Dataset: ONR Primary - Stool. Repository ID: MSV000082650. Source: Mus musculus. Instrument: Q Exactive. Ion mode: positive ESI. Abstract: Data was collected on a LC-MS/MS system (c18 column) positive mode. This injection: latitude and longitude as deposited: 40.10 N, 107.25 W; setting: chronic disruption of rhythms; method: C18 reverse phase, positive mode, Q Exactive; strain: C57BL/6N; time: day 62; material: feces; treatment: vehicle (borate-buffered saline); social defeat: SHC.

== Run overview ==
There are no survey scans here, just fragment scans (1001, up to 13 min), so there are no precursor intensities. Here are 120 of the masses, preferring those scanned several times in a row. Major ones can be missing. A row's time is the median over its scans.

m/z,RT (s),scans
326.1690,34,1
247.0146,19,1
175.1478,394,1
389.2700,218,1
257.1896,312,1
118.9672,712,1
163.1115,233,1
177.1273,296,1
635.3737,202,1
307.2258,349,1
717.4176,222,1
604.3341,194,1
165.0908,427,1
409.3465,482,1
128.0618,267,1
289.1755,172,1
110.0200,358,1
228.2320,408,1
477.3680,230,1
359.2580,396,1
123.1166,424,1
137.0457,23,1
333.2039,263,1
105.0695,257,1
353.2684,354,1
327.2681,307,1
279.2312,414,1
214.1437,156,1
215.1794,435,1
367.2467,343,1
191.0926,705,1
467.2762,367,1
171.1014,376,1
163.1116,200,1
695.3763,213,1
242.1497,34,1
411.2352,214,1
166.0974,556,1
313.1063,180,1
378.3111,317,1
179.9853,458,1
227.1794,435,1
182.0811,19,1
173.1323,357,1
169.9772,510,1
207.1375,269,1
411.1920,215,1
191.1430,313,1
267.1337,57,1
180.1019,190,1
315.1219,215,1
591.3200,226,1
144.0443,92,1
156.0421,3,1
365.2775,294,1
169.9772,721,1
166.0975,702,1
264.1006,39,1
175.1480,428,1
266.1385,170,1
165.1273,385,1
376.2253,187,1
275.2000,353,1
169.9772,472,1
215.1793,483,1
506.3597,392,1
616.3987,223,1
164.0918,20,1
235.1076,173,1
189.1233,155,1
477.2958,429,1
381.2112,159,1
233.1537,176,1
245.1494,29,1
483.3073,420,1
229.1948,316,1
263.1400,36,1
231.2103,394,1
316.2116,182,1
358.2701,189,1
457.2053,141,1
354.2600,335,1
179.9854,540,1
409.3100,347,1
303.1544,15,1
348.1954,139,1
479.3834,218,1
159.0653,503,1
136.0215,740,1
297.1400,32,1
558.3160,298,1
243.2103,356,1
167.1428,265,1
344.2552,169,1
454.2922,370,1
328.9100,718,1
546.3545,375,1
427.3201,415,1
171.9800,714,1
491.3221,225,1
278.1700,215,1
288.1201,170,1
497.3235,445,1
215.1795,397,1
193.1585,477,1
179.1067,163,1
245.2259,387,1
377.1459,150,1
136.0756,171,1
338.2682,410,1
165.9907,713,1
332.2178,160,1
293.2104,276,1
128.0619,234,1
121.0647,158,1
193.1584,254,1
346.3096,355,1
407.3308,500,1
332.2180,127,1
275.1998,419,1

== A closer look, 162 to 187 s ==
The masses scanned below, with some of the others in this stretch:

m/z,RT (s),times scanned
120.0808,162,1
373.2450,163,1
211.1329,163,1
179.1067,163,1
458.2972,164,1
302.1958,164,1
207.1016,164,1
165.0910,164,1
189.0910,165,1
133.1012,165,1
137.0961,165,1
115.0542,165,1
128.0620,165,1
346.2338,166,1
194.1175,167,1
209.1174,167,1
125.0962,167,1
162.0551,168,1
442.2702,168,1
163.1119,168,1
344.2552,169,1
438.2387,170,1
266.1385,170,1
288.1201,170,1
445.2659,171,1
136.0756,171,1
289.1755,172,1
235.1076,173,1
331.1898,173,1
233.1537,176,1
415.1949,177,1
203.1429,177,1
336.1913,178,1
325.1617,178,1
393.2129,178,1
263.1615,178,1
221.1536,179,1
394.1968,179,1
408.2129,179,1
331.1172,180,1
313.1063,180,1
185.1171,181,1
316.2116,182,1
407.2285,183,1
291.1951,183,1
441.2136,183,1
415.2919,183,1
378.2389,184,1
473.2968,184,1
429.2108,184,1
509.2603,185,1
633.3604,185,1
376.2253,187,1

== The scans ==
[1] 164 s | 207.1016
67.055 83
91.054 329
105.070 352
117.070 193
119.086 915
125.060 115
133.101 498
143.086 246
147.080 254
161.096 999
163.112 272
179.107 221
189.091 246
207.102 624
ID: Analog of 2-Methyl-3-methoxy-4-phenylbutyric acid (COC(Cc1ccccc1)C(C)C(=O)O); mass difference -2.0157, -H2. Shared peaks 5, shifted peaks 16. So [M+H]+ of C12H14O3. The link is tentative.

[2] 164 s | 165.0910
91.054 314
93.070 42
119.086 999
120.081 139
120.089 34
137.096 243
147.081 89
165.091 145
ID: The ion is best explained as C10H13O2+.

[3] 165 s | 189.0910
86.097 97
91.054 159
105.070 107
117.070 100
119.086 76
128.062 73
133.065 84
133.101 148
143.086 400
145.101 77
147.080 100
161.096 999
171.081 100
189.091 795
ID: Appears at about the same time as scan 1, and together they fit one molecule, C12H14O3, as [M+H]+ there and [M+H-H2O]+ here. The ion is then C12H13O2+.

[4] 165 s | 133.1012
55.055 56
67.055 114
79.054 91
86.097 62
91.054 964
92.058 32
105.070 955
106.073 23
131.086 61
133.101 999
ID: Ion formula C10H13+; adduct and structure open. (p = 1.00)

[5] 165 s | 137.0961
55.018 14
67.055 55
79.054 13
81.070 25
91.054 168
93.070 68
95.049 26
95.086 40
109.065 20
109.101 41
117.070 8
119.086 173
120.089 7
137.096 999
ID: Peaks explained: 119.086 C9H11+, 109.101 C8H13+, 95.086 C7H11+, 93.070 C7H9+, 91.054 C7H7+, 67.055 C5H7+. Ion formula C9H13O+; adduct and structure open. (p = 0.99)

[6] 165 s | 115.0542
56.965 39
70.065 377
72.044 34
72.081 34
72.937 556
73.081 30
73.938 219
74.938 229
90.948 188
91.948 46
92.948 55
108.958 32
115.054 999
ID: No confident formula. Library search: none.

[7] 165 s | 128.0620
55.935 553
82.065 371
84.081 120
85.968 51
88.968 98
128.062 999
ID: Likely inorganic or metal-containing ion. A better scan would help confirm this. (p = 0.78)

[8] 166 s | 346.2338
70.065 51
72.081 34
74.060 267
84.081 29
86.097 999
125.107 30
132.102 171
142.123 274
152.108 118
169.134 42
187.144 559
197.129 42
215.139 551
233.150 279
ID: Likely formula C16H31N3O5 ([M+H]+, ion C16H32N3O5+). (p = 0.97).
Structure candidates for C16H31N3O5 [M+H]+, most likely first: Thr-Ile-Ile, CCC(C)C(NC(=O)C(NC(=O)C(N)C(C)O)C(C)CC)C(=O)O: 0.13; Thr-Ile-Leu, CCC(C)C(NC(=O)C(N)C(C)O)C(=O)NC(CC(C)C)C(=O)O: 0.07; Thr-Leu-Ile, CCC(C)C(NC(=O)C(CC(C)C)NC(=O)C(N)C(C)O)C(=O)O: 0.05; none of these: 0.75

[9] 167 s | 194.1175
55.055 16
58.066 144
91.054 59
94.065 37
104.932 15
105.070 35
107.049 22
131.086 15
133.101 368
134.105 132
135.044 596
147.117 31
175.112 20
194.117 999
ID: Fragment formulas: 135.044 C8H7O2+, 133.101 C10H13+, 91.054 C7H7+, 58.066 C3H8N+. Ion formula C11H16NO2+; adduct and structure open. (p = 1.00).
Structure candidates for C11H16NO2 [M]+, most likely first: (4-carboxyphenyl)methyl-trimethylazanium, C[N+](C)(C)Cc1ccc(C(=O)O)cc1: 0.18; (3-carboxyphenyl)methyl-trimethylazanium, C[N+](C)(C)Cc1cccc(C(=O)O)c1: 0.04; none of these: 0.78

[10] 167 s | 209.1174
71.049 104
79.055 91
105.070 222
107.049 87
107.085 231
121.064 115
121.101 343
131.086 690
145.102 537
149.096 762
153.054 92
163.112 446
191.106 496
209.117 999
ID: Mass differences fit H2O to 191.106, CH2O2 to 163.112, C2H4O2 to 149.096, CH2O2 + H2O to 145.102. [M+H-H2O]+ of C12H18O4; a weak lead is 12-hydroxyjasmonic acid, O=C(O)CC1CCC(=O)C1CC=CCCO or something close to it. (p = 0.63).
Structure candidates for C12H18O4 [M+H-H2O]+, most likely first: 12-hydroxyjasmonic acid, O=C(O)CC1CCC(=O)C1CC=CCCO: 0.22; 4'-hydroxyjasmonic acid, CC(O)C=CCC1C(=O)CCC1CC(=O)O: 0.06; none of these: 0.72

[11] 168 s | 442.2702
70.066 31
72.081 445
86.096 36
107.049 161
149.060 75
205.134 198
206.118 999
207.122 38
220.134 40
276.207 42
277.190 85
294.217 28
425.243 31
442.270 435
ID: Fragments: 206.118 C12H16NO2+, 205.134 C12H17N2O+, 72.081 C4H10N+. Likely formula C25H35N3O4 ([M+H]+, ion C25H36N3O4+). (p = 0.97).
Structure candidates for C25H35N3O4 [M+H]+, most likely first: NCCCCN(CCCNC(=O)CCc1ccc(O)cc1)C(=O)CCc1ccc(O)cc1 (in silico): 0.17; O=C(CCc1ccc(O)cc1)NCCCCNCCCNC(=O)CCc1ccc(O)cc1 (in silico): 0.03; none of these: 0.80

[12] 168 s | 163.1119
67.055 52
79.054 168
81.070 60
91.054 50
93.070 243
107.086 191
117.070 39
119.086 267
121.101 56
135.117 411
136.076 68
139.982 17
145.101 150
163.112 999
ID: Ion formula C11H15O+; adduct and structure open. Possibly formed in the source. (p = 1.00)

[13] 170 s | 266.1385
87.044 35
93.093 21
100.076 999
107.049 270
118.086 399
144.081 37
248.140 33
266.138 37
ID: Peaks explained: 118.086 C5H12NO2+, 107.049 C7H7O+, 100.076 C5H10NO+. Ion formula C14H20NO4+; adduct and structure open. (p = 1.00)

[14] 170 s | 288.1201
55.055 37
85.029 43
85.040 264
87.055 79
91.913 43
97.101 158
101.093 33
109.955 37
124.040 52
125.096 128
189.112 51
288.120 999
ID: Likely formula C14H19NO4 ([M+Na]+, ion C14H19NNaO4+). This ion alone may not settle the call. (p = 0.91)

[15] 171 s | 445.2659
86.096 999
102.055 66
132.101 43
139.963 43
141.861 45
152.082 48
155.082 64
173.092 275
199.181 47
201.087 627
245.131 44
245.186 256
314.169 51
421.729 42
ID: Likely formula C20H36N4O7 ([M+H]+, ion C20H37N4O7+). (p = 0.97)

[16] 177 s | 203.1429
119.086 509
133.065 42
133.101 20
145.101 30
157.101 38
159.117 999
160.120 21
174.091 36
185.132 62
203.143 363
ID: Ion formula C14H19O+; adduct and structure open. (p = 0.99)

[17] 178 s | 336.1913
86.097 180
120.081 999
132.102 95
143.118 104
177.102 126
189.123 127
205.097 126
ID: Fragments: 189.123 C8H17N2O3+, 120.081 C8H10N+, 86.097 C5H12N+. Likely formula C17H25N3O4 ([M+H]+, ion C17H26N3O4+). (p = 0.98).
Structure candidates for C17H25N3O4 [M+H]+, most likely first: Gly-Phe-Leu, CC(C)CC(NC(=O)C(Cc1ccccc1)NC(=O)CN)C(=O)O: 0.20; Gly-Phe-Ile, CCC(C)C(NC(=O)C(Cc1ccccc1)NC(=O)CN)C(=O)O: 0.06; Phe-Gly-Leu, CC(C)CC(NC(=O)CNC(=O)C(N)Cc1ccccc1)C(=O)O: 0.03; none of these: 0.71

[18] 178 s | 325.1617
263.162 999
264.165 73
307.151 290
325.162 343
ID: Fragments: 307.151 C15H24NaO5+, 263.162 C14H24NaO3+. Likely formula C15H26O6 ([M+Na]+, ion C15H26NaO6+). (p = 0.99)

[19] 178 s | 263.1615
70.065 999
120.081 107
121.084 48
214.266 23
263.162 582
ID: Fragments with one fitting formula: 70.065 C4H8N+. Possible markers: 70.065 (proline immonium). No confident formula. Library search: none.

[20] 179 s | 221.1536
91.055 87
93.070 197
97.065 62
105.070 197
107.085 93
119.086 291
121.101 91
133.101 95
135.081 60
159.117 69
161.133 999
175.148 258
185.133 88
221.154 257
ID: Assigned ions: 175.148 C13H19+, 161.133 C12H17+, 119.086 C9H11+. Likely formula C14H20O2 ([M+H]+, ion C14H21O2+). (p = 0.81)

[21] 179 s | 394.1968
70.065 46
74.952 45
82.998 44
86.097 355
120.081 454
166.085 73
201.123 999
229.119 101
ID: Peaks explained: 201.123 C9H17N2O3+, 120.081 C8H10N+, 86.097 C5H12N+. Likely formula C19H27N3O6 ([M+H]+, ion C19H28N3O6+). (p = 0.91).
Structure candidates for C19H27N3O6 [M+H]+, most likely first: Asp-Leu-Phe, CC(C)CC(NC(=O)C(N)CC(=O)O)C(=O)NC(Cc1ccccc1)C(=O)O: 0.07; Asp-Ile-Phe, CCC(C)C(NC(=O)C(N)CC(=O)O)C(=O)NC(Cc1ccccc1)C(=O)O: 0.04; none of these: 0.89

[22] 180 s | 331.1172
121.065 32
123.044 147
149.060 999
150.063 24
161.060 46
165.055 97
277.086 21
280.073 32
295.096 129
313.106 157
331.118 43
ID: Assigned product ions: 313.106 C18H17O5+, 149.060 C9H9O2+. Likely formula C18H18O6 ([M+H]+, ion C18H19O6+). (p = 0.99). Likely class: Furanoid lignans.
Structure candidates for C18H18O6 [M+H]+, most likely first: 3,4-bis[(3,4-dihydroxyphenyl)methyl]oxolan-2-one, O=C1OCC(Cc2ccc(O)c(O)c2)C1Cc1ccc(O)c(O)c1: 0.13; O=C1OCC(Cc2cc(O)cc(O)c2)C1Cc1cc(O)cc(O)c1 (in silico): 0.06; none of these: 0.81

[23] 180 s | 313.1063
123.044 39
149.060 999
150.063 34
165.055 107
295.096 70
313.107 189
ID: Appears at about the same time as scan 22, and the two masses fit one molecule, C18H18O6, as [M+H]+ there and [M+H-H2O]+ here. That would make the ion C18H17O5+.

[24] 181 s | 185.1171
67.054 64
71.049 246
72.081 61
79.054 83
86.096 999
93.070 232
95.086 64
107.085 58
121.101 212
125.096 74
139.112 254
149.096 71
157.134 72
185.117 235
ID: Mass differences fit CH2O2 to 139.112, CH2O2 + H2O to 121.101. Fragments with one fitting formula: 139.112 C9H15O+, 121.101 C9H13+, 93.070 C7H9+, 79.054 C6H7+, 71.049 C4H7O+. No confident formula. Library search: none.

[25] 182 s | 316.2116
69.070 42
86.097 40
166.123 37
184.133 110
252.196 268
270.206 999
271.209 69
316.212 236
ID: Fragments: 270.206 C15H28NO3+, 252.196 C15H26NO2+, 184.133 C10H18NO2+. Likely formula C16H29NO5 ([M+H]+, ion C16H30NO5+). (p = 0.92)

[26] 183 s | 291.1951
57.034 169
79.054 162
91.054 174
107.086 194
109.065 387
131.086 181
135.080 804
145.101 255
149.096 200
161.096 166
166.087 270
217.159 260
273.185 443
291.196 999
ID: Peaks explained: 273.185 C18H25O2+, 217.159 C15H21O+, 149.096 C10H13O+, 145.101 C11H13+, 135.080 C9H11O+, 109.065 C7H9O+. Ion formula C18H27O3+; adduct and structure open. (p = 1.00)

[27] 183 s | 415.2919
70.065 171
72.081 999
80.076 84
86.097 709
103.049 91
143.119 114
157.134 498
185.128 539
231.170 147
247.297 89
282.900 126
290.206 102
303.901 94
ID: Likely formula C20H38N4O5 ([M+H]+, ion C20H39N4O5+). (p = 0.96).
Structure candidates for C20H38N4O5 [M+H]+, most likely first: CCC(C)C(NC(=O)C(NC(=O)C(NC(=O)C(C)N)C(C)CC)C(C)C)C(=O)O (in silico): 0.07; CCC(C)C(NC(=O)C(C)N)C(=O)NC(C(=O)NC(CC(C)C)C(=O)O)C(C)C (in silico): 0.03; none of these: 0.90

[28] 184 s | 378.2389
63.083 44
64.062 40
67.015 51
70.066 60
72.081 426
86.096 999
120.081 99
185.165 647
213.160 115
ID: Assigned product ions: 185.165 C10H21N2O+, 86.096 C5H12N+, 72.081 C4H10N+. Likely formula C20H31N3O4 ([M+H]+, ion C20H32N3O4+). (p = 0.99).
Structure candidates for C20H31N3O4 [M+H]+, most likely first: Ile-Val-Phe, CCC(C)C(N)C(=O)NC(C(=O)NC(Cc1ccccc1)C(=O)O)C(C)C: 0.44; Leu-Val-Phe, CC(C)CC(N)C(=O)NC(C(=O)NC(Cc1ccccc1)C(=O)O)C(C)C: 0.04; Val-Ile-Phe, CCC(C)C(NC(=O)C(N)C(C)C)C(=O)NC(Cc1ccccc1)C(=O)O: 0.03; none of these: 0.49

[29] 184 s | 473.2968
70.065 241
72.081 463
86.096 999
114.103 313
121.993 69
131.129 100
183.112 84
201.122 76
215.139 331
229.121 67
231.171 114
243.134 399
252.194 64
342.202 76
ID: Assigned product ions: 86.096 C5H12N+, 72.081 C4H10N+. Likely formula C22H40N4O7 ([M+H]+, ion C22H41N4O7+). (p = 0.91)

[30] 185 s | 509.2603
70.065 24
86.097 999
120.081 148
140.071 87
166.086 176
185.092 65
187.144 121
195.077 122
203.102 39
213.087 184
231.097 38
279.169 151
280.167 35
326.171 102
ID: Fragments with one fitting formula: 140.071 C7H10NO2+, 120.081 C8H10N+, 86.097 C5H12N+. Possible markers: 86.097 (leucine or isoleucine immonium). Formula candidates: C24H37N4O8+ 0.14. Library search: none.

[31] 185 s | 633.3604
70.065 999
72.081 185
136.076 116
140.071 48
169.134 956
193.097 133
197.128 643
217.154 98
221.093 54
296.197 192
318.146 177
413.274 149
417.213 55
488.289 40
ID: Likely formula C31H48N6O8 ([M+H]+, ion C31H49N6O8+). (p = 0.95).
Structure candidates for C31H48N6O8 [M+H]+, most likely first: CC(C)C(NC(=O)C(NC(=O)C(NC(=O)C1CCCN1C(=O)C(Cc1ccc(O)cc1)NC(=O)CN)C(C)C)C(C)C)C(=O)O (in silico): 0.22; none of these: 0.78

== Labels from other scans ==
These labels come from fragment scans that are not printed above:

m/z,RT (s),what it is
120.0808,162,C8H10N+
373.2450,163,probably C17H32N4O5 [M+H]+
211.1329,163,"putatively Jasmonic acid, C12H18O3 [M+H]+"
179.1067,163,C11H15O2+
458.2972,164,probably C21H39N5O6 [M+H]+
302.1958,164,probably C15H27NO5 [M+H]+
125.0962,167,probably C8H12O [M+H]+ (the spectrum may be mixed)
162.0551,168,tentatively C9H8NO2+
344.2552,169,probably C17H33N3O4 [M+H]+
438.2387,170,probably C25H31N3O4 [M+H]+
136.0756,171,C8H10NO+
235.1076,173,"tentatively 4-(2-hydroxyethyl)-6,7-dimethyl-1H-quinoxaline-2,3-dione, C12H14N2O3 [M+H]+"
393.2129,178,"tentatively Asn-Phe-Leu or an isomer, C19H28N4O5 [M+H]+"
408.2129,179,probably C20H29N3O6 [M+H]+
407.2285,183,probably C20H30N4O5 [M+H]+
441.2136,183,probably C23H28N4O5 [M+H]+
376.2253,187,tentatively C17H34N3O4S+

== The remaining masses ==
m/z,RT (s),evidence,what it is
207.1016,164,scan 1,probably C12H14O3 [M+H]+
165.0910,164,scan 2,C10H13O2+
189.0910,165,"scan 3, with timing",probably [M+H-H2O]+ of the molecule that gives 207.1016 (C12H14O3)
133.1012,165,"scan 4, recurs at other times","C10H13+ (perhaps background, or a peak's tail)"
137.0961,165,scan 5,C9H13O+
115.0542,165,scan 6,unknown
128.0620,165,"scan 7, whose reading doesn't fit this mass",unknown
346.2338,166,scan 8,probably C16H31N3O5 [M+H]+
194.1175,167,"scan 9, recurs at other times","C11H16NO2+ (perhaps background, or a peak's tail)"
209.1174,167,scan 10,"tentatively 12-hydroxyjasmonic acid or an isomer, C12H18O4 [M+H-H2O]+"
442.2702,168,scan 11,probably C25H35N3O4 [M+H]+
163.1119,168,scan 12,C11H15O+
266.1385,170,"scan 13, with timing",probably [M+H]+ of the molecule that gives 288.1201 (C14H19NO4)
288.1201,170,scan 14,probably C14H19NO4 [M+Na]+
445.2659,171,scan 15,probably C20H36N4O7 [M+H]+
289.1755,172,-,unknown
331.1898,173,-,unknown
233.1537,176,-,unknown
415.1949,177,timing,probably [M+Na]+ of the molecule that gives 393.2129 (tentatively Asn-Phe-Leu or an isomer)
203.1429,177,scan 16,C14H19O+
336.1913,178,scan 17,probably C17H25N3O4 [M+H]+
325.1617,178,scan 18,probably C15H26O6 [M+Na]+
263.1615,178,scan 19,unknown
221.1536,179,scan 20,probably C14H20O2 [M+H]+
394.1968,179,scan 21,probably C19H27N3O6 [M+H]+
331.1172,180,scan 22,probably C18H18O6 [M+H]+
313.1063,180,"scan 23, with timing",probably [M+H-H2O]+ of the molecule that gives 331.1172 (C18H18O6)
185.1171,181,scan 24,unknown
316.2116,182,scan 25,probably C16H29NO5 [M+H]+
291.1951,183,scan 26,C18H27O3+
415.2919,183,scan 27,probably C20H38N4O5 [M+H]+
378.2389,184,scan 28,probably C20H31N3O4 [M+H]+
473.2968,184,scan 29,probably C22H40N4O7 [M+H]+
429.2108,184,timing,probably [M+Na]+ of the molecule that gives 407.2285 (C20H30N4O5)
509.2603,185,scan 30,unknown
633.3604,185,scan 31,probably C31H48N6O8 [M+H]+

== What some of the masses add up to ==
- At 164 s, 2 masses probably come from one molecule, C12H14O3: 207.1016 [M+H]+ and 189.0910 [M+H-H2O]+.
- At 170 s, 2 masses probably come from one molecule, C14H19NO4: 288.1201 [M+Na]+ and 266.1385 [M+H]+.
- At 178 s, 2 masses probably come from one molecule, tentatively Asn-Phe-Leu or an isomer (C19H28N4O5): 393.2129 [M+H]+ and 415.1949 [M+Na]+.
- At 180 s, 2 masses probably come from one molecule, C18H18O6: 331.1172 [M+H]+ and 313.1063 [M+H-H2O]+.
- At 183 s, 2 masses probably come from one molecule, C20H30N4O5: 407.2285 [M+H]+ and 429.2108 [M+Na]+.